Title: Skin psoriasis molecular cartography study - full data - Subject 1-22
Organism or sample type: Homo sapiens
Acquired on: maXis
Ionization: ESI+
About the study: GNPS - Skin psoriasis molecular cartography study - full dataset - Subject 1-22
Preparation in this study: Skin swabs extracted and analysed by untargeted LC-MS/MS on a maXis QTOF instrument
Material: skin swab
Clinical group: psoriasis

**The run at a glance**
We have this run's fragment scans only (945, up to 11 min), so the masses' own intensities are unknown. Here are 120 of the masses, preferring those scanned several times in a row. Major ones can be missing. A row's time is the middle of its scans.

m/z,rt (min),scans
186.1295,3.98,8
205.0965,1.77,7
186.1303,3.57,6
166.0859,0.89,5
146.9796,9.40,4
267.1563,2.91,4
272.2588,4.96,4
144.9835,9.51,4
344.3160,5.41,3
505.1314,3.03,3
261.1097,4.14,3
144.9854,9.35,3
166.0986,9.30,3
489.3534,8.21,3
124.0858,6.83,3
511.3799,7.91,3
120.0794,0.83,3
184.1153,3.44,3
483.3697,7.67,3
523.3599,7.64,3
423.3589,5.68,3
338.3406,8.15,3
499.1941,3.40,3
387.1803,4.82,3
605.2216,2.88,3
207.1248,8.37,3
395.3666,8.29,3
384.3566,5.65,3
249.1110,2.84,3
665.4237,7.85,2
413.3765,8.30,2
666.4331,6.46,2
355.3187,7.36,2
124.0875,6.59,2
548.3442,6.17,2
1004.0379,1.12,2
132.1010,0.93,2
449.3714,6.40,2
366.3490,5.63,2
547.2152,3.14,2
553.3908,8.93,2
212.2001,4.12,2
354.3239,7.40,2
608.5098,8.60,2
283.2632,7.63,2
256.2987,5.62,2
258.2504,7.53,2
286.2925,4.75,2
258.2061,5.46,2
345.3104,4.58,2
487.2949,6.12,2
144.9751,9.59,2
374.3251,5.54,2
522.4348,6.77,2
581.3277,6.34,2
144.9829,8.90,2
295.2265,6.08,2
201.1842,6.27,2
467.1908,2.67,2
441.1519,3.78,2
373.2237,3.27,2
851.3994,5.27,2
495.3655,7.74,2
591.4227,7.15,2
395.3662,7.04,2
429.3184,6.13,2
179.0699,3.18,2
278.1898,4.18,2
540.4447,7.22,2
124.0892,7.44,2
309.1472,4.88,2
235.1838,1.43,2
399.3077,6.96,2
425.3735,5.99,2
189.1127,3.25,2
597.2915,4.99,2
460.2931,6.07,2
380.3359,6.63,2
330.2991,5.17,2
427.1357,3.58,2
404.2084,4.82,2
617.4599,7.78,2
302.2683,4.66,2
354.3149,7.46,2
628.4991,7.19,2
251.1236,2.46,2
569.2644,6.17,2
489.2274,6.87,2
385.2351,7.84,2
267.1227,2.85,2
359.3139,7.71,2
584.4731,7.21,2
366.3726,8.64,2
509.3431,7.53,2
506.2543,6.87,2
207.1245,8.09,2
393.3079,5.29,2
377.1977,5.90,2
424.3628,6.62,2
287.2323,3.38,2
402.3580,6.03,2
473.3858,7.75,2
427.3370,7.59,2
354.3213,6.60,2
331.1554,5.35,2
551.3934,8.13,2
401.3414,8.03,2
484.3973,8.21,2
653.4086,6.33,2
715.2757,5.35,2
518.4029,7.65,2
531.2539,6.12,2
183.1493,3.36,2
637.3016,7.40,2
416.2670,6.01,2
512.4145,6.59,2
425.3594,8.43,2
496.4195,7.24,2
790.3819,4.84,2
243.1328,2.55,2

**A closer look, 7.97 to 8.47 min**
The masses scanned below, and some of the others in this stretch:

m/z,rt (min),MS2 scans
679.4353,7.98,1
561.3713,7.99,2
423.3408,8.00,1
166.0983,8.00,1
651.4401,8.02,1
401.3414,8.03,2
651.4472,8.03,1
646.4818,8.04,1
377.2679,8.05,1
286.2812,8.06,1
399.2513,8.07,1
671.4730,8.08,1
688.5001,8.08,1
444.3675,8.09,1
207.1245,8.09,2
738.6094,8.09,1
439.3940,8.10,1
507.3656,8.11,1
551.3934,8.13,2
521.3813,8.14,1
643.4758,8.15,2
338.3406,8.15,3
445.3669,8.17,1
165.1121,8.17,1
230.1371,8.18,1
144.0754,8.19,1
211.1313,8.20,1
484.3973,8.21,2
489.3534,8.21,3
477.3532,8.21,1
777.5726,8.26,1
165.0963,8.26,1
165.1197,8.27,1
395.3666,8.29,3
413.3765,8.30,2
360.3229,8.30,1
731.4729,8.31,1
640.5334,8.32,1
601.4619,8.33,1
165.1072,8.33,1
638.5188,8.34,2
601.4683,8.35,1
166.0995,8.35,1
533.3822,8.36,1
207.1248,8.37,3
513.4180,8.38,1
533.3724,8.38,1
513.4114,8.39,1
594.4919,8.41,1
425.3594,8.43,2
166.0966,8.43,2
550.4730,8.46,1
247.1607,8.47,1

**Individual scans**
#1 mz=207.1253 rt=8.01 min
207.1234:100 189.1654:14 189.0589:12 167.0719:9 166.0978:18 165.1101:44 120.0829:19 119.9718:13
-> Best ion formula, uncertain: C10H15N4O+. A better scan would help confirm this.

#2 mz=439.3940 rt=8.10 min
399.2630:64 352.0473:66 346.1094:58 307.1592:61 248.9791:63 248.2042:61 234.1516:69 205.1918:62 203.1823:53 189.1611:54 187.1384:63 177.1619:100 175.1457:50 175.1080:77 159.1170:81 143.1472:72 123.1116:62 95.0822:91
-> Best ion formula, uncertain: C31H51O+. Some main peaks are unassigned, so the spectrum may be mixed.

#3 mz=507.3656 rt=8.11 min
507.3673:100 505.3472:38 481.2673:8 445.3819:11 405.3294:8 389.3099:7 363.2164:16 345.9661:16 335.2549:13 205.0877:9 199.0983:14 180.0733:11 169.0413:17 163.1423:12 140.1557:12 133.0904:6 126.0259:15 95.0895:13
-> Best ion formula, uncertain: C28H52NaO6+.

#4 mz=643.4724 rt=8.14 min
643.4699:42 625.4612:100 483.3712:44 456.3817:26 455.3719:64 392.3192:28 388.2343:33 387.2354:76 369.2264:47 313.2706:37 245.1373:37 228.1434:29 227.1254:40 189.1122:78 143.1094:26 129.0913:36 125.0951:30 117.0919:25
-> The ion is C36H67O9+. A better scan would help confirm this.

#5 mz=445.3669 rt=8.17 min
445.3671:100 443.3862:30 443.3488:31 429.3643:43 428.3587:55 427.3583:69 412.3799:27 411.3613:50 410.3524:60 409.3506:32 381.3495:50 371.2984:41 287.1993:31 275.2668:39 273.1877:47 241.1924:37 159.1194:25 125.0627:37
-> Best ion formula, uncertain: C29H49O3+. Some main peaks are unassigned, so the spectrum may be mixed.

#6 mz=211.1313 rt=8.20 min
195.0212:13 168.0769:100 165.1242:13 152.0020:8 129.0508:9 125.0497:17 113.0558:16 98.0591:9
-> C12H19O3+; most likely C12H18O3 as [M+H]+. No structure assigned. A better scan would help confirm this. Confidence 0.71.
Peak assignments:
168.0769: C9H12O3+•
Structure candidates for C12H18O3 [M+H]+, most likely first:
4,7-dioxadispiro[4.0.56.35]tetradecan-14-one, O=C1CCC2(CCCCO2)C12CCCO2 (0.10)
Jasmonic acid, CCC=CCC1C(=O)CCC1CC(=O)O (0.06)
4,7-dioxadispiro[4.0.56.35]tetradecan-12-one, O=C1CCC2(CCCO2)C12CCCCO2 (0.04)
other (0.80)

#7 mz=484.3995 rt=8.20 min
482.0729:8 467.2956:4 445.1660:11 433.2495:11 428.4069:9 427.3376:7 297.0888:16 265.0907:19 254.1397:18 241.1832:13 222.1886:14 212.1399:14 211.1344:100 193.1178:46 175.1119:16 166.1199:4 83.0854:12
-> Best ion formula, uncertain: C28H54NO5+. Confidence 0.77.
Peak assignments:
83.0854: C6H11+
175.1119: C12H15O+
211.1344: C15H17N+•
241.1832: C17H23N+•
254.1397: C13H20NO4+
428.4069: C26H54NO3+ (C2O2 lost)

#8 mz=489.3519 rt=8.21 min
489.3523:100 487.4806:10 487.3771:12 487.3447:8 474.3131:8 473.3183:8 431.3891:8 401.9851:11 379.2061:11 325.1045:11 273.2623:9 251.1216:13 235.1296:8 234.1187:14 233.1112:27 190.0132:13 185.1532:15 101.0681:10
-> Best ion formula, uncertain: C28H50NaO5+. A better scan would help confirm this. Some main peaks are unassigned, so the spectrum may be mixed.

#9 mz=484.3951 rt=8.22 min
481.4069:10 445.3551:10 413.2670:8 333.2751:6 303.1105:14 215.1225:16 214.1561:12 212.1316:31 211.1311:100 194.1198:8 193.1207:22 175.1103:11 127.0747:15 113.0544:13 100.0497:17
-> Best ion formula, uncertain: C28H54NO5+. A better scan would help confirm this. Confidence 0.75.
Peak assignments:
127.0747: C7H11O2+
175.1103: C12H15O+
193.1207: C12H17O2+
211.1311: C12H19O3+

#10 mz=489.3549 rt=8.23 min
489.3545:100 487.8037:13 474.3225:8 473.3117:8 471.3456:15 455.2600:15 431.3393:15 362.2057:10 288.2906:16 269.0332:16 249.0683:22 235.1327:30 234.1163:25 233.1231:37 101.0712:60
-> Best ion formula, uncertain: C30H49O5+. A better scan would help confirm this.

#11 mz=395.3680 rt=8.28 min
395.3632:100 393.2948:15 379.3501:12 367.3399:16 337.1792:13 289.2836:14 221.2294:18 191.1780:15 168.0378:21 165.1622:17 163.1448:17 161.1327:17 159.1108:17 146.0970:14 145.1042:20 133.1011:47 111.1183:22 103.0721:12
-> Fragments with one fitting formula: 161.1327 C12H17+, 146.0970 C10H12N+, 133.1011 C10H13+.

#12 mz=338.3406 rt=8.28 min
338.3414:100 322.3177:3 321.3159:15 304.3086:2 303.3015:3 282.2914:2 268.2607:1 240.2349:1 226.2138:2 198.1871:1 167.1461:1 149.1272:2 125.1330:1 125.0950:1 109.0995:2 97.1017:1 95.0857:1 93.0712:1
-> The ion is C22H44NO+. A better scan would help confirm this. Confidence 0.97.
Peak assignments:
95.0857: C7H11+
97.1017: C7H13+
125.0950: C8H13O+
125.1330: C9H17+
321.3159: C22H41O+ (NH3 lost)
338.3414: C22H44NO+ (precursor)

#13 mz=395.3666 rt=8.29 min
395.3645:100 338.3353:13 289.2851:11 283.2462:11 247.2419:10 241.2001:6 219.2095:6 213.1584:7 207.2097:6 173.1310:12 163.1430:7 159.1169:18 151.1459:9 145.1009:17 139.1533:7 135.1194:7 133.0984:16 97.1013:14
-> Best ion formula, uncertain: C29H47+.

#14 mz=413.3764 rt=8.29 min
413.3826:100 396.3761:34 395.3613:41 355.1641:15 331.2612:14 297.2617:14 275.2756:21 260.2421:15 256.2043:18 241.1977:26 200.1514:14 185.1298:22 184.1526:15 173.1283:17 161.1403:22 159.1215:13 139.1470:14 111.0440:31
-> Fragments with one fitting formula: 161.1403 C6H17N4O+, 139.1470 C10H19+.

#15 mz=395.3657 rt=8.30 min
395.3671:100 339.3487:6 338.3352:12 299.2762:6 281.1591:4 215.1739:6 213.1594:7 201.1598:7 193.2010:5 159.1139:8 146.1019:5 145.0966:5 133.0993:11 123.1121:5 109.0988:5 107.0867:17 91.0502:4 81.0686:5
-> The ion is C29H47+. A better scan would help confirm this.

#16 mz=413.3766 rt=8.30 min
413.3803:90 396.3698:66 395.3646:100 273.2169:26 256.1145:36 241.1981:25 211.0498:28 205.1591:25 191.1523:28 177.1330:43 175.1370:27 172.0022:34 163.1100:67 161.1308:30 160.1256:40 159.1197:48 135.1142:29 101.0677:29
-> Best ion formula, uncertain: C29H49O+. Some main peaks are unassigned, so the spectrum may be mixed.

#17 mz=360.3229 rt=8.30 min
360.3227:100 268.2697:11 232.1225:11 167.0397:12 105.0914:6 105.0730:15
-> The ion is C22H43NNaO+. This ion alone may not settle the call.

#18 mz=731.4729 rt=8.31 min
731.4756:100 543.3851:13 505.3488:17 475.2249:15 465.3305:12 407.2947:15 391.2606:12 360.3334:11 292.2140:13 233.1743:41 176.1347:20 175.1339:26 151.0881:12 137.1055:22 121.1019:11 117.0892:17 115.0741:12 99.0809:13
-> Fragments with one fitting formula: 121.1019 C9H13+, 99.0809 C6H11O+.

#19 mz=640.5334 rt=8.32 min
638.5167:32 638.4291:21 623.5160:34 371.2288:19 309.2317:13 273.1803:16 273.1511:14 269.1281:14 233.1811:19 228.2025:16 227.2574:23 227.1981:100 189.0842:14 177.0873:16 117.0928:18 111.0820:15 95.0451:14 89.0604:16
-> Best ion formula, uncertain: C34H74NO9+. A better scan would help confirm this. Some main peaks are unassigned, so the spectrum may be mixed.

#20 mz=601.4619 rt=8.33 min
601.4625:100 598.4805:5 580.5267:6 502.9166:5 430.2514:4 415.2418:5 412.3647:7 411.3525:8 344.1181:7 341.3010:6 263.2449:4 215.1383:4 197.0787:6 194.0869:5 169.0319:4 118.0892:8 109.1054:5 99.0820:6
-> Best ion formula, uncertain: C32H66NaO8+. This ion alone may not settle the call.

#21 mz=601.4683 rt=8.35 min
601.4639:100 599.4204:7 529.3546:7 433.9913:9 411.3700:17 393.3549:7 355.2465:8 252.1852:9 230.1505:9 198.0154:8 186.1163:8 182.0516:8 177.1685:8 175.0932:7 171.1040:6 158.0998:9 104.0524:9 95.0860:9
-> Fragments with one fitting formula: 95.0860 C7H11+.

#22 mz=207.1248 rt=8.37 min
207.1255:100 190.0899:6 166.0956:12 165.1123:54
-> C10H15N4O+; most likely C10H14N4O as [M+H]+. No structure assigned. A better scan would help confirm this. Confidence 0.75.
Peak assignments:
165.1123: C8H13N4+ (C2H2O lost)
207.1255: C10H15N4O+ (precursor)

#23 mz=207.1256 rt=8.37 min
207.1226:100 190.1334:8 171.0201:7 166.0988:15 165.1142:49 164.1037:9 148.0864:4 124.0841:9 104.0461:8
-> The ion is C10H15N4O+. A better scan would help confirm this.

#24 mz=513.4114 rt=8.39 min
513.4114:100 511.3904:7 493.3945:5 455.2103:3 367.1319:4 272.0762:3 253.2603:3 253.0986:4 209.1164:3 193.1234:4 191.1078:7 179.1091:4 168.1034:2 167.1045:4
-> Best ion formula, uncertain: C28H58NaO6+. This ion alone may not settle the call.

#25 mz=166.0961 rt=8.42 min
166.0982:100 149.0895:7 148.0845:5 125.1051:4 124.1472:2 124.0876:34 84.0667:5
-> Best ion formula, uncertain: C8H12N3O+. A better scan would help confirm this. Confidence 0.70.
Peak assignments:
124.0876: C6H10N3+ (C2H2O lost)
166.0982: C8H12N3O+ (precursor)

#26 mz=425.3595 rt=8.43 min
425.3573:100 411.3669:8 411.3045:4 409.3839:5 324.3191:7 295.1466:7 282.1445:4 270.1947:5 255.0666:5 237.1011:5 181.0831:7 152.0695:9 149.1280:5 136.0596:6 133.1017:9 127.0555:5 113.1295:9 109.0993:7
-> Best ion formula, uncertain: C24H50NaO4+. This ion alone may not settle the call.

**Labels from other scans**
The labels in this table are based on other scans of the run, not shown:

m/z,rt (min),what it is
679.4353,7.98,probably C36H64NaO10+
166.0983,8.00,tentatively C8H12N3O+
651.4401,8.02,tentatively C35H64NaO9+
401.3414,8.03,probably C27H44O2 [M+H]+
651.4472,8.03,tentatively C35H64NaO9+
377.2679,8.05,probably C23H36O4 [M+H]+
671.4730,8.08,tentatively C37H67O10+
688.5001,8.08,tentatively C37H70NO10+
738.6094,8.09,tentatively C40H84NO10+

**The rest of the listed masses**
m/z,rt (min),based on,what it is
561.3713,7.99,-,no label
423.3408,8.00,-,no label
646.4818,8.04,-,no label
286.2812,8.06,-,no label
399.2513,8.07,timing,probably [M+Na]+ of the molecule that gives 377.2679 (C23H36O4)
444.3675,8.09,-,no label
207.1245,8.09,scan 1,tentatively C10H15N4O+
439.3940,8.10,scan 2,tentatively C31H51O+ (the spectrum may be mixed)
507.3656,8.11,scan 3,tentatively C28H52NaO6+
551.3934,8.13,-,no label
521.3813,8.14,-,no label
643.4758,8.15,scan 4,probably C36H67O9+
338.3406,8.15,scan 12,probably C22H44NO+
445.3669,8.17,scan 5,tentatively C29H49O3+ (the spectrum may be mixed)
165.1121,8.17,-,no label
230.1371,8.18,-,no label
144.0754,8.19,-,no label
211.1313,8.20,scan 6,probably C12H18O3 [M+H]+
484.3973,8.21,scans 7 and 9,tentatively C28H54NO5+
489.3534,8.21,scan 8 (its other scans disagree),tentatively C28H50NaO5+ (the spectrum may be mixed)
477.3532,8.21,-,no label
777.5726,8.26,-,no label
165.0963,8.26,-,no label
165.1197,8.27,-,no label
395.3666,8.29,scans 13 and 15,tentatively C29H47+
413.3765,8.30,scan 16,tentatively C29H49O+ (the spectrum may be mixed)
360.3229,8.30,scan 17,probably C22H43NNaO+
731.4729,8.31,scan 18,no label
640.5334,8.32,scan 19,tentatively C34H74NO9+ (the spectrum may be mixed)
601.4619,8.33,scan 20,tentatively C32H66NaO8+
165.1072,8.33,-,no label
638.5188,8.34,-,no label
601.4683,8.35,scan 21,no label
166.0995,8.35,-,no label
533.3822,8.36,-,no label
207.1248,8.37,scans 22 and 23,probably C10H14N4O [M+H]+
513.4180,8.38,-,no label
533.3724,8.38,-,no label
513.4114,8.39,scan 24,tentatively C28H58NaO6+
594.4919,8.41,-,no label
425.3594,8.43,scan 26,tentatively C24H50NaO4+
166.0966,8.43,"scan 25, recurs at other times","tentatively C8H12N3O+ (perhaps background, or a peak's tail)"
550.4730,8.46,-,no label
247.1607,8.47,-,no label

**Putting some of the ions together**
- At 8.05 min, 2 masses probably come from one molecule, C23H36O4: 377.2679 [M+H]+ and 399.2513 [M+Na]+.